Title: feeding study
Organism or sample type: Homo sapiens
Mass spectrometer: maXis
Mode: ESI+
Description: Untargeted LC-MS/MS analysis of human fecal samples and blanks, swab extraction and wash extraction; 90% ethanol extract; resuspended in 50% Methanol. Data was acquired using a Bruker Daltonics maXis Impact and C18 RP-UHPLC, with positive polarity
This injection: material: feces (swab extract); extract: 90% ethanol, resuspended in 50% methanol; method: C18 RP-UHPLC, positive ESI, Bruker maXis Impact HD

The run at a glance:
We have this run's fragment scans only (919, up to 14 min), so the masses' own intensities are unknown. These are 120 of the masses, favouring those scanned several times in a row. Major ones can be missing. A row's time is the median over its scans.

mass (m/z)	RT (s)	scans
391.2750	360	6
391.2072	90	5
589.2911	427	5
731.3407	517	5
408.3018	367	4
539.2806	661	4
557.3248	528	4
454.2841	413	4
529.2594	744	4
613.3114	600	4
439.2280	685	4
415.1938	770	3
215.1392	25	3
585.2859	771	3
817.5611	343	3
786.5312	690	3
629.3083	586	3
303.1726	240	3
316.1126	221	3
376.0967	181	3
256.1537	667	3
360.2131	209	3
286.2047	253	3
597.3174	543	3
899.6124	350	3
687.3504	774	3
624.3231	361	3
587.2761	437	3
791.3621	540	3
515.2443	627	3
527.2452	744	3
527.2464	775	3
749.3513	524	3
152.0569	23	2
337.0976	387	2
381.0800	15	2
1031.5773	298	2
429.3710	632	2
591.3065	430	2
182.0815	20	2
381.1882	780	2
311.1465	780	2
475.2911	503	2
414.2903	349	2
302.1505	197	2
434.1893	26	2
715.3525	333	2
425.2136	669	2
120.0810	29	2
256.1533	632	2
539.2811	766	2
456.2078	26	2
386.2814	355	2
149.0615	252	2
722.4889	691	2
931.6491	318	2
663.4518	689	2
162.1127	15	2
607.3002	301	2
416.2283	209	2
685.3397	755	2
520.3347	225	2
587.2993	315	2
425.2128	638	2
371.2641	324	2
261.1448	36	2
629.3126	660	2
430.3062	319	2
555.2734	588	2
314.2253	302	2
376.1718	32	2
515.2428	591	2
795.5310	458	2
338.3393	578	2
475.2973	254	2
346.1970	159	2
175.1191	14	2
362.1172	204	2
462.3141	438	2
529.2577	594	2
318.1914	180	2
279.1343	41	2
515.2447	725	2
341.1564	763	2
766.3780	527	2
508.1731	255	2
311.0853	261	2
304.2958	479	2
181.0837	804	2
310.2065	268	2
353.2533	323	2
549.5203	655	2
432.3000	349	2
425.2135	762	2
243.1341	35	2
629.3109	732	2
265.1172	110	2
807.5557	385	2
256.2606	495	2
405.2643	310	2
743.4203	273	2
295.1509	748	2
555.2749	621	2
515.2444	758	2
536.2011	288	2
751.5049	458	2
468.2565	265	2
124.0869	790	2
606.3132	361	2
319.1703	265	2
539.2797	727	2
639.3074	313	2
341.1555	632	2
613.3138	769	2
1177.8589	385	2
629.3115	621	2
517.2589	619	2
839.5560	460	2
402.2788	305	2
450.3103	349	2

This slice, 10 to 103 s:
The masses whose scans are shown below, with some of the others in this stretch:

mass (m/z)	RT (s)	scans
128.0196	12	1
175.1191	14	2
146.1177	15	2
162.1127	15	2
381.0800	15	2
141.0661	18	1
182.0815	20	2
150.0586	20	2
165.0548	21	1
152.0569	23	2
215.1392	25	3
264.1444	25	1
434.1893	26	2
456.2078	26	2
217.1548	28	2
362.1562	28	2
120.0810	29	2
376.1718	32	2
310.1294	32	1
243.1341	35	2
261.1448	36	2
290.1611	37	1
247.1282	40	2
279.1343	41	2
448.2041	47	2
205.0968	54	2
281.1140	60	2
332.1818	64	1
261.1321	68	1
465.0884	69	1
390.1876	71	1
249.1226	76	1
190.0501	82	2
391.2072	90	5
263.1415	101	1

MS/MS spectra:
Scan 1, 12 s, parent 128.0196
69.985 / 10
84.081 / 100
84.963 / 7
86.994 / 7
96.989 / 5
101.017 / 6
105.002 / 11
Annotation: Likely inorganic or metal-containing ion. This scan alone may not settle the call.

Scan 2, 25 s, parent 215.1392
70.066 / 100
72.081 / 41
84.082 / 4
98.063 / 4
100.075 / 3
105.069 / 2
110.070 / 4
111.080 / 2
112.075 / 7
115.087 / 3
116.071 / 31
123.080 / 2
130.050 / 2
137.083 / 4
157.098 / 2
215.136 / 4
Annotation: Ion formula C10H19N2O3+; adduct and structure open. Likely class: Carboxylic acids and derivatives.
Assigned peaks:
  m/z 116.071 C5H10NO2+
  m/z 112.075 C6H10NO+
  m/z 72.081 C4H10N+
  m/z 70.066 C4H8N+

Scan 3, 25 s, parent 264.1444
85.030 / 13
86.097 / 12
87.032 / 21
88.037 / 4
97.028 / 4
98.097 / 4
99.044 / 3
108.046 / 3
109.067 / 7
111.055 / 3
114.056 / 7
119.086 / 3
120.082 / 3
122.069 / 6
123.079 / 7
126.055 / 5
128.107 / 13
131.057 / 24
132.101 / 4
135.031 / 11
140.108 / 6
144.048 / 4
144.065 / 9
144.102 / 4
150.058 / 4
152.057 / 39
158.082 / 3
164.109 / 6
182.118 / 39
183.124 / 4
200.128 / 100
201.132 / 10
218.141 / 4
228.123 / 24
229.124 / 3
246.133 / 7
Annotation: Likely formula C11H21NO6 ([M+H]+, ion C11H22NO6+). Likely class: Carboxylic acids and derivatives.
Ranked candidates for C11H21NO6 [M+H]+:
  CC(C)CC(NCC(=O)C(O)C(O)CO)C(=O)O 19%
  CC(C)CC(NCC1(O)OCC(O)C1O)C(=O)O (in silico) 16%
  none of these 65%
Assigned peaks:
  m/z 246.133 C11H20NO5+
  m/z 228.123 C11H18NO4+
  m/z 218.141 C10H20NO4+
  m/z 200.128 C10H18NO3+
  m/z 182.118 C10H16NO2+
  m/z 164.109 C10H14NO+
  m/z 152.057 C4H10NO5+
  m/z 144.065 C6H10NO3+
  m/z 140.108 C8H14NO+
  m/z 135.031 C4H7O5+
  m/z 128.107 C7H14NO+
  m/z 126.055 C6H8NO2+
  m/z 114.056 C5H8NO2+
  m/z 97.028 C5H5O2+
  m/z 86.097 C5H12N+
  m/z 85.030 C4H5O2+

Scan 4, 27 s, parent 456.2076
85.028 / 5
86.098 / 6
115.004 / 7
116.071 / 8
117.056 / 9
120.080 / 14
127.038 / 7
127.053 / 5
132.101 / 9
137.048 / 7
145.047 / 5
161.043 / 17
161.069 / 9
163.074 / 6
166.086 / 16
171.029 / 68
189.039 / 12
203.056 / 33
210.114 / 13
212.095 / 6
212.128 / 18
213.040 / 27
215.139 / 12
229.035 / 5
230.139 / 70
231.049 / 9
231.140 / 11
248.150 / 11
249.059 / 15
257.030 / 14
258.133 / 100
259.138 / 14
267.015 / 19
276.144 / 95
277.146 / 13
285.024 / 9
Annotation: Likely formula C18H33NO12 ([M+H]+, ion C18H34NO12+).
Ranked candidates for C18H33NO12 [M+H]+:
  CC(C)CC(NCC1(O)OCC(O)C(OC2OC(CO)C(O)C(O)C2O)C1O)C(=O)O 10%
  none of these 90%
Assigned peaks:
  m/z 276.144 C12H22NO6+
  m/z 258.133 C12H20NO5+
  m/z 249.059 C9H13O8+
  m/z 248.150 C11H22NO5+
  m/z 231.049 C9H11O7+
  m/z 230.139 C11H20NO4+
  m/z 229.035 C9H9O7+
  m/z 213.040 C9H9O6+
  m/z 212.128 C11H18NO3+
  m/z 210.114 C11H16NO3+
  m/z 203.056 C8H11O6+
  m/z 189.039 C7H9O6+
  m/z 171.029 C7H7O5+
  m/z 166.086 C9H12NO2+
  m/z 163.074 C10H11O2+
  m/z 161.043 C6H9O5+
  m/z 132.101 C6H14NO2+
  m/z 127.053 C10H7+
  m/z 120.080 C8H10N+
  m/z 117.056 C5H9O3+
  m/z 116.071 C5H10NO2+
  m/z 115.004 C4H3O4+
  m/z 86.098 C5H12N+
  m/z 85.028 C4H5O2+

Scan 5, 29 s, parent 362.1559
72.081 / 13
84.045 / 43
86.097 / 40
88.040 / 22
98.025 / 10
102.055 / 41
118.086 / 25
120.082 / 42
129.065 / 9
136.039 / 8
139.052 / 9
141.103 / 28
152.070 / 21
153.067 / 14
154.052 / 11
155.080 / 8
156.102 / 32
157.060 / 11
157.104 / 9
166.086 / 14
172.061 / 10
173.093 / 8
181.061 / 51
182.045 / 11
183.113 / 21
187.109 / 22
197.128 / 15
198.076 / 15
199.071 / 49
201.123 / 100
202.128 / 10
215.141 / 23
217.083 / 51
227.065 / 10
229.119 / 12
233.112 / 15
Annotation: [M+H]+ of C14H23N3O8; a weak lead is Glu-Asp-Val, CC(C)C(NC(=O)C(CC(=O)O)NC(=O)C(N)CCC(=O)O)C(=O)O or something close to it.
Assigned peaks:
  m/z 233.112 C9H17N2O5+
  m/z 229.119 C10H17N2O4+
  m/z 227.065 C9H11N2O5+
  m/z 217.083 C8H13N2O5+
  m/z 215.141 C10H19N2O3+
  m/z 201.123 C9H17N2O3+
  m/z 199.071 C8H11N2O4+
  m/z 198.076 C9H12NO4+
  m/z 197.128 C10H17N2O2+
  m/z 187.109 C8H15N2O3+
  m/z 183.113 C9H15N2O2+
  m/z 182.045 C8H8NO4+
  m/z 181.061 C8H9N2O3+
  m/z 173.093 C7H13N2O3+
  m/z 172.061 C7H10NO4+
  m/z 166.086 C9H12NO2+
  m/z 157.060 C6H9N2O3+
  m/z 156.102 C8H14NO2+
  m/z 155.080 C7H11N2O2+
  m/z 153.067 C7H9N2O2+
  m/z 152.070 C8H10NO2+
  m/z 141.103 C7H13N2O+
  m/z 139.052 C6H7N2O2+
  m/z 136.039 C7H6NO2+
  m/z 129.065 C5H9N2O2+
  m/z 120.082 C8H10N+
  m/z 118.086 C5H12NO2+
  m/z 102.055 C4H8NO2+
  m/z 98.025 C4H4NO2+
  m/z 88.040 C3H6NO2+
  m/z 86.097 C5H12N+
  m/z 84.045 C4H6NO+
  m/z 72.081 C4H10N+

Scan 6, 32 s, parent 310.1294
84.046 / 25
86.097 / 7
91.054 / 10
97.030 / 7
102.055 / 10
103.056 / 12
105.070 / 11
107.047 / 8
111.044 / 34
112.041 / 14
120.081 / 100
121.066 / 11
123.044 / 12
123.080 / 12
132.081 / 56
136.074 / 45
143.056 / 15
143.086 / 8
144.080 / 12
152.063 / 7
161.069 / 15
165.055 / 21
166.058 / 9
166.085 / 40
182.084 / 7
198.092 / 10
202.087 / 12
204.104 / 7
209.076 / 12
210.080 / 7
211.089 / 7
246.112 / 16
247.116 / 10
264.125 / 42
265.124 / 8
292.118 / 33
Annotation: Ion formula C15H20NO6+; adduct and structure open. Likely class: Carboxylic acids and derivatives.
Ranked candidates for C15H21NO7 [M+H-H2O]+:
  O=CC(NC(Cc1ccccc1)C(=O)O)C(O)C(O)C(O)CO 27%
  none of these 73%
Assigned peaks:
  m/z 292.118 C15H18NO5+
  m/z 264.125 C14H18NO4+
  m/z 246.112 C14H16NO3+
  m/z 204.104 C12H14NO2+
  m/z 202.087 C12H12NO2+
  m/z 198.092 C13H12NO+
  m/z 166.085 C9H12NO2+
  m/z 165.055 C9H9O3+
  m/z 144.080 C10H10N+
  m/z 143.086 C11H11+
  m/z 132.081 C9H10N+
  m/z 121.066 C8H9O+
  m/z 120.081 C8H10N+
  m/z 112.041 C5H6NO2+
  m/z 111.044 C6H7O2+
  m/z 105.070 C8H9+
  m/z 103.056 C8H7+
  m/z 102.055 C4H8NO2+
  m/z 97.030 C5H5O2+
  m/z 91.054 C7H7+
  m/z 86.097 C5H12N+
  m/z 84.046 C4H6NO+

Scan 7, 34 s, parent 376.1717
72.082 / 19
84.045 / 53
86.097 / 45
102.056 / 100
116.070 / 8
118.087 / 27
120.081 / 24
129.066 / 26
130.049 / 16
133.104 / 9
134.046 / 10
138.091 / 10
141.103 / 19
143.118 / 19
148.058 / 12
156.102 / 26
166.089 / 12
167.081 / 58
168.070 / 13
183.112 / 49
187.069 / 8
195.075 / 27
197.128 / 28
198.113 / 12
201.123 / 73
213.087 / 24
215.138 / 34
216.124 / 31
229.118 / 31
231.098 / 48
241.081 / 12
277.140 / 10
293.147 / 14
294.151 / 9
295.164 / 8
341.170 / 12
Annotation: Likely formula C15H25N3O8 ([M+H]+, ion C15H26N3O8+).
Assigned peaks:
  m/z 277.140 C11H21N2O6+
  m/z 241.081 C10H13N2O5+
  m/z 231.098 C9H15N2O5+
  m/z 229.118 C10H17N2O4+
  m/z 216.124 C10H18NO4+
  m/z 215.138 C10H19N2O3+
  m/z 213.087 C9H13N2O4+
  m/z 201.123 C9H17N2O3+
  m/z 198.113 C10H16NO3+
  m/z 197.128 C10H17N2O2+
  m/z 195.075 C9H11N2O3+
  m/z 183.112 C9H15N2O2+
  m/z 167.081 C8H11N2O2+
  m/z 156.102 C8H14NO2+
  m/z 143.118 C7H15N2O+
  m/z 141.103 C7H13N2O+
  m/z 138.091 C8H12NO+
  m/z 134.046 C4H8NO4+
  m/z 130.049 C5H8NO3+
  m/z 129.066 C5H9N2O2+
  m/z 120.081 C8H10N+
  m/z 118.087 C5H12NO2+
  m/z 116.070 C5H10NO2+
  m/z 102.056 C4H8NO2+
  m/z 86.097 C5H12N+
  m/z 84.045 C4H6NO+
  m/z 72.082 C4H10N+

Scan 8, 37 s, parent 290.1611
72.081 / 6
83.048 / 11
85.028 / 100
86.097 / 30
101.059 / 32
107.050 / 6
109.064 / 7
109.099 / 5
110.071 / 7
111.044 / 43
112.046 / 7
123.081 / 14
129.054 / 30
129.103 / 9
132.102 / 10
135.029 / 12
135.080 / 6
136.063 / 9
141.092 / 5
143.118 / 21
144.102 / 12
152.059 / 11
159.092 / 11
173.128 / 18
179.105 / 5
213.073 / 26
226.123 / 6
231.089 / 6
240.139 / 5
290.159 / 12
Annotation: acylcarnitine; CAR 6:1;O2; C13H23NO6; [M+H]+.
Assigned peaks:
  m/z 290.159 C13H24NO6+ (precursor)
  m/z 231.089 C10H15O6+
  m/z 144.102 C7H14NO2+
  m/z 141.092 C8H13O2+
  m/z 135.080 C9H11O+
  m/z 135.029 C4H7O5+
  m/z 132.102 C6H14NO2+
  m/z 129.054 C6H9O3+
  m/z 111.044 C6H7O2+
  m/z 109.064 C7H9O+
  m/z 107.050 C7H7O+
  m/z 101.059 C5H9O2+
  m/z 86.097 C5H12N+
  m/z 85.028 C4H5O2+
  m/z 83.048 C5H7O+
  m/z 72.081 C4H10N+

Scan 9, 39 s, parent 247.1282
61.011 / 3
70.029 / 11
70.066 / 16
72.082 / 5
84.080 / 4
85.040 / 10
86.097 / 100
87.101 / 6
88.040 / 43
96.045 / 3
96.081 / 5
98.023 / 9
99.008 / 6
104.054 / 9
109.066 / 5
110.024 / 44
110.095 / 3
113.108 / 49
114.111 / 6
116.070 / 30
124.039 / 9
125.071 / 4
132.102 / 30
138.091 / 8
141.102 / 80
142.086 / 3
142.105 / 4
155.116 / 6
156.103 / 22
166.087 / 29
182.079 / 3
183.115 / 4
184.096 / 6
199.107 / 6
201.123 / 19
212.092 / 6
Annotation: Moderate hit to aspartylleucine, CC(C)CC(NC(=O)C(N)CC(=O)O)C(=O)O; C10H18N2O5 as [M+H]+. The formula is firmer than the structure.
Assigned peaks:
  m/z 212.092 C10H14NO4+
  m/z 201.123 C9H17N2O3+
  m/z 184.096 C9H14NO3+
  m/z 183.115 C9H15N2O2+
  m/z 166.087 C9H12NO2+
  m/z 156.103 C8H14NO2+
  m/z 141.102 C7H13N2O+
  m/z 132.102 C6H14NO2+
  m/z 124.039 C6H6NO2+
  m/z 116.070 C5H10NO2+
  m/z 113.108 C6H13N2+
  m/z 110.024 C5H4NO2+
  m/z 98.023 C4H4NO2+
  m/z 88.040 C3H6NO2+
  m/z 86.097 C5H12N+
  m/z 85.040 C3H5N2O+
  m/z 84.080 C5H10N+
  m/z 72.082 C4H10N+
  m/z 70.066 C4H8N+
  m/z 70.029 C3H4NO+

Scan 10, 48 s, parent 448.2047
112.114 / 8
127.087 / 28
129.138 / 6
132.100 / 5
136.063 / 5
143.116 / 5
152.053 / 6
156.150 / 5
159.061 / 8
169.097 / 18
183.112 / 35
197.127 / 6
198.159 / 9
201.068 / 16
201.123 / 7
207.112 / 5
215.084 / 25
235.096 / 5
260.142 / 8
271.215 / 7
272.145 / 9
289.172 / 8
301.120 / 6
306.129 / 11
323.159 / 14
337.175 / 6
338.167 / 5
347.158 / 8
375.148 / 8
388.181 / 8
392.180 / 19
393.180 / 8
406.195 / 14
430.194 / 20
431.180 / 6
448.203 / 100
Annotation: Losses from the precursor: NH3 to 431.180, H2O to 430.194, C2H2O to 406.195. By mass alone: 129.138 C7H17N2+.

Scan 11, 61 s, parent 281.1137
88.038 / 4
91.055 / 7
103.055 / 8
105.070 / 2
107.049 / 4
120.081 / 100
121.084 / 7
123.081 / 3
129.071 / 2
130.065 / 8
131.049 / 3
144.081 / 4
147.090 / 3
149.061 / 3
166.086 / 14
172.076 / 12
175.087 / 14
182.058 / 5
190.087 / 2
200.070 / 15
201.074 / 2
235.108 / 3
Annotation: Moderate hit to Asp-Phe, NC(CC(=O)O)C(O)=NC(Cc1ccccc1)C(=O)O; C13H16N2O5 as [M+H]+. The formula is firmer than the structure. Compound class: Organic acids and derivatives / Carboxylic acids and derivatives.
Assigned peaks:
  m/z 235.108 C12H15N2O3+
  m/z 200.070 C12H10NO2+
  m/z 190.087 C11H12NO2+
  m/z 175.087 C10H11N2O+
  m/z 172.076 C11H10NO+
  m/z 166.086 C9H12NO2+
  m/z 149.061 C9H9O2+
  m/z 144.081 C10H10N+
  m/z 131.049 C9H7O+
  m/z 130.065 C9H8N+
  m/z 129.071 C10H9+
  m/z 120.081 C8H10N+
  m/z 107.049 C7H7O+
  m/z 103.055 C8H7+
  m/z 91.055 C7H7+
  m/z 88.038 C3H6NO2+

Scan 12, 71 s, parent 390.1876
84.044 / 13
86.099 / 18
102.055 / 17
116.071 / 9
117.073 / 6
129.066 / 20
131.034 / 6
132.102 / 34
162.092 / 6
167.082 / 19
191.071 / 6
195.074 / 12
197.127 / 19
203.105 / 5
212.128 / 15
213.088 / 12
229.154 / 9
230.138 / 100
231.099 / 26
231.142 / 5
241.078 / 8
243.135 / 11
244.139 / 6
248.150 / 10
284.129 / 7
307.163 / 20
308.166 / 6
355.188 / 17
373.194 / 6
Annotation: By mass alone: 116.071 C5H10NO2+, 102.055 C4H8NO2+. Formula candidates: C16H28N3O8+ 0.09.

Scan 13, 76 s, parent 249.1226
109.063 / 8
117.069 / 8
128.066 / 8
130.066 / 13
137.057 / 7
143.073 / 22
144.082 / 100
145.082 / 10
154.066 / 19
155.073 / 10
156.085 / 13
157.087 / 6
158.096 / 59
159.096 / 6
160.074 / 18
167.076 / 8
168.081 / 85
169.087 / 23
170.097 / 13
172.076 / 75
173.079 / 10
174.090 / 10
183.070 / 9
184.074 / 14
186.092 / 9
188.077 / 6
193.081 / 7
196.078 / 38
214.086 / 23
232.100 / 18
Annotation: Likely formula C13H16N2O3 ([M+H]+, ion C13H17N2O3+).
Ranked candidates for C13H16N2O3 [M+H]+:
  2-amino-3-[2-(2-hydroxyethyl)-1H-indol-3-yl]propanoic acid, NC(Cc1c(CCO)[nH]c2ccccc12)C(=O)O 26%
  NC(CC12COCC1Nc1ccccc12)C(=O)O 6%
  NC(CC12CCOC1Nc1ccccc12)C(=O)O 4%
  NC(CC12OCCC1Nc1ccccc12)C(=O)O 4%
  none of these 60%
Assigned peaks:
  m/z 232.100 C13H14NO3+
  m/z 214.086 C13H12NO2+
  m/z 196.078 C13H10NO+
  m/z 186.092 C12H12NO+
  m/z 174.090 C11H12NO+
  m/z 172.076 C11H10NO+
  m/z 170.097 C12H12N+
  m/z 168.081 C12H10N+
  m/z 158.096 C11H12N+
  m/z 154.066 C11H8N+
  m/z 144.082 C10H10N+
  m/z 130.066 C9H8N+
  m/z 117.069 C9H9+

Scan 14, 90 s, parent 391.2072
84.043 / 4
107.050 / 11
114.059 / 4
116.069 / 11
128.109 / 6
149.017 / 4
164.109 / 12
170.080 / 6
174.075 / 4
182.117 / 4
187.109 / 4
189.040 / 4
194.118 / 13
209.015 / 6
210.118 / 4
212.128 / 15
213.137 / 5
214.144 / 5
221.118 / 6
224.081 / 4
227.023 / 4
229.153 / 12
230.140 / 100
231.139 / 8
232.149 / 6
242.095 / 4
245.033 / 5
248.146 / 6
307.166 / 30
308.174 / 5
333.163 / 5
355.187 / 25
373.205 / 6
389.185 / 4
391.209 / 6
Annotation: Likely formula C17H30N2O8 ([M+H]+, ion C17H31N2O8+). Likely class: Carboxylic acids and derivatives.
Ranked candidates for C17H30N2O8 [M+H]+:
  CC(C)CC(NCC(=O)C(O)C(O)C(O)CO)C(=O)N1CCCC1C(=O)O (in silico) 17%
  CCC(C)C(NCC(=O)C(O)C(O)C(O)CO)C(=O)N1CCCC1C(=O)O (in silico) 3%
  none of these 80%
Assigned peaks:
  m/z 391.209 C17H31N2O8+ (precursor)
  m/z 355.187 C17H27N2O6+
  m/z 307.166 C16H23N2O4+
  m/z 231.139 C15H19O2+
  m/z 230.140 C11H20NO4+
  m/z 214.144 C11H20NO3+
  m/z 212.128 C11H18NO3+
  m/z 194.118 C11H16NO2+
  m/z 187.109 C8H15N2O3+
  m/z 182.117 C10H16NO2+
  m/z 174.075 C7H12NO4+
  m/z 170.080 C8H12NO3+
  m/z 164.109 C10H14NO+
  m/z 107.050 C7H7O+

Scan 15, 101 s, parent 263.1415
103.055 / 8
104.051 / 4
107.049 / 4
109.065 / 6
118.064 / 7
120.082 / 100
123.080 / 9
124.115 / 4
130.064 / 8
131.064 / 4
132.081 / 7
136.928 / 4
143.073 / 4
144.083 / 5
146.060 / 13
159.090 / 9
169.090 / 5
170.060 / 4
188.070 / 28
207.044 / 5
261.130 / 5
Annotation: By mass alone: 132.081 C9H10N+, 120.082 C8H10N+, 103.055 C8H7+. Commonly read as 120.082 (phenylalanine immonium), though other structures fit. Formula candidates: C14H19N2O3+ 0.13.

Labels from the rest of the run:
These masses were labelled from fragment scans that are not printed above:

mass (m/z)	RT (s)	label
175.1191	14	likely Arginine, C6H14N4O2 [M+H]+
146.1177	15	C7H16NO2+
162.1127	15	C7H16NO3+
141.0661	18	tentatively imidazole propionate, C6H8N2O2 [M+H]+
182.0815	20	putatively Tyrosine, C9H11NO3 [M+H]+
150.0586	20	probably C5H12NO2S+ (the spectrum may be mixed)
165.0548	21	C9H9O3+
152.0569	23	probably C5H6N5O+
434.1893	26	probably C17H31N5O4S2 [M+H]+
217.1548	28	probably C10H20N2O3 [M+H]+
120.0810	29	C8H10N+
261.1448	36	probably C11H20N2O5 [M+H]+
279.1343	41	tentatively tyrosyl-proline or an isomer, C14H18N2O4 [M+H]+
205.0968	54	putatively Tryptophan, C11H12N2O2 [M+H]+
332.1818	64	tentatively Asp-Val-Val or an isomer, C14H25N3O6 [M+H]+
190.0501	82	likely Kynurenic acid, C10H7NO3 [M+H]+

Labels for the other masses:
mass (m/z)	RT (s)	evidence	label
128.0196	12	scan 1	probably an inorganic or metal-containing ion
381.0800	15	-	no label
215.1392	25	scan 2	C10H19N2O3+
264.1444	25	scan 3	probably C11H21NO6 [M+H]+
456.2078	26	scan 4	probably C18H33NO12 [M+H]+
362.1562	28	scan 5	tentatively Glu-Asp-Val or an isomer, C14H23N3O8 [M+H]+
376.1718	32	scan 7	probably C15H25N3O8 [M+H]+
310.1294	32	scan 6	C15H20NO6+
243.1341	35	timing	probably [M+H-H2O]+ of the molecule that gives 261.1448 (C11H20N2O5)
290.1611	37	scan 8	CAR 6:1;O2, C13H23NO6 [M+H]+
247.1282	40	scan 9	tentatively aspartylleucine or an isomer, C10H18N2O5 [M+H]+
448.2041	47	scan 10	no label
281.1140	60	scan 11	tentatively Asp-Phe or an isomer, C13H16N2O5 [M+H]+
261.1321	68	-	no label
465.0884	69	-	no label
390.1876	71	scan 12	no label
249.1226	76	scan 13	probably C13H16N2O3 [M+H]+
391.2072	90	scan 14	probably C17H30N2O8 [M+H]+
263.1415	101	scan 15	no label

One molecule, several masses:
- At 36 s, 2 masses probably come from one molecule, C11H20N2O5: 261.1448 [M+H]+ and 243.1341 [M+H-H2O]+.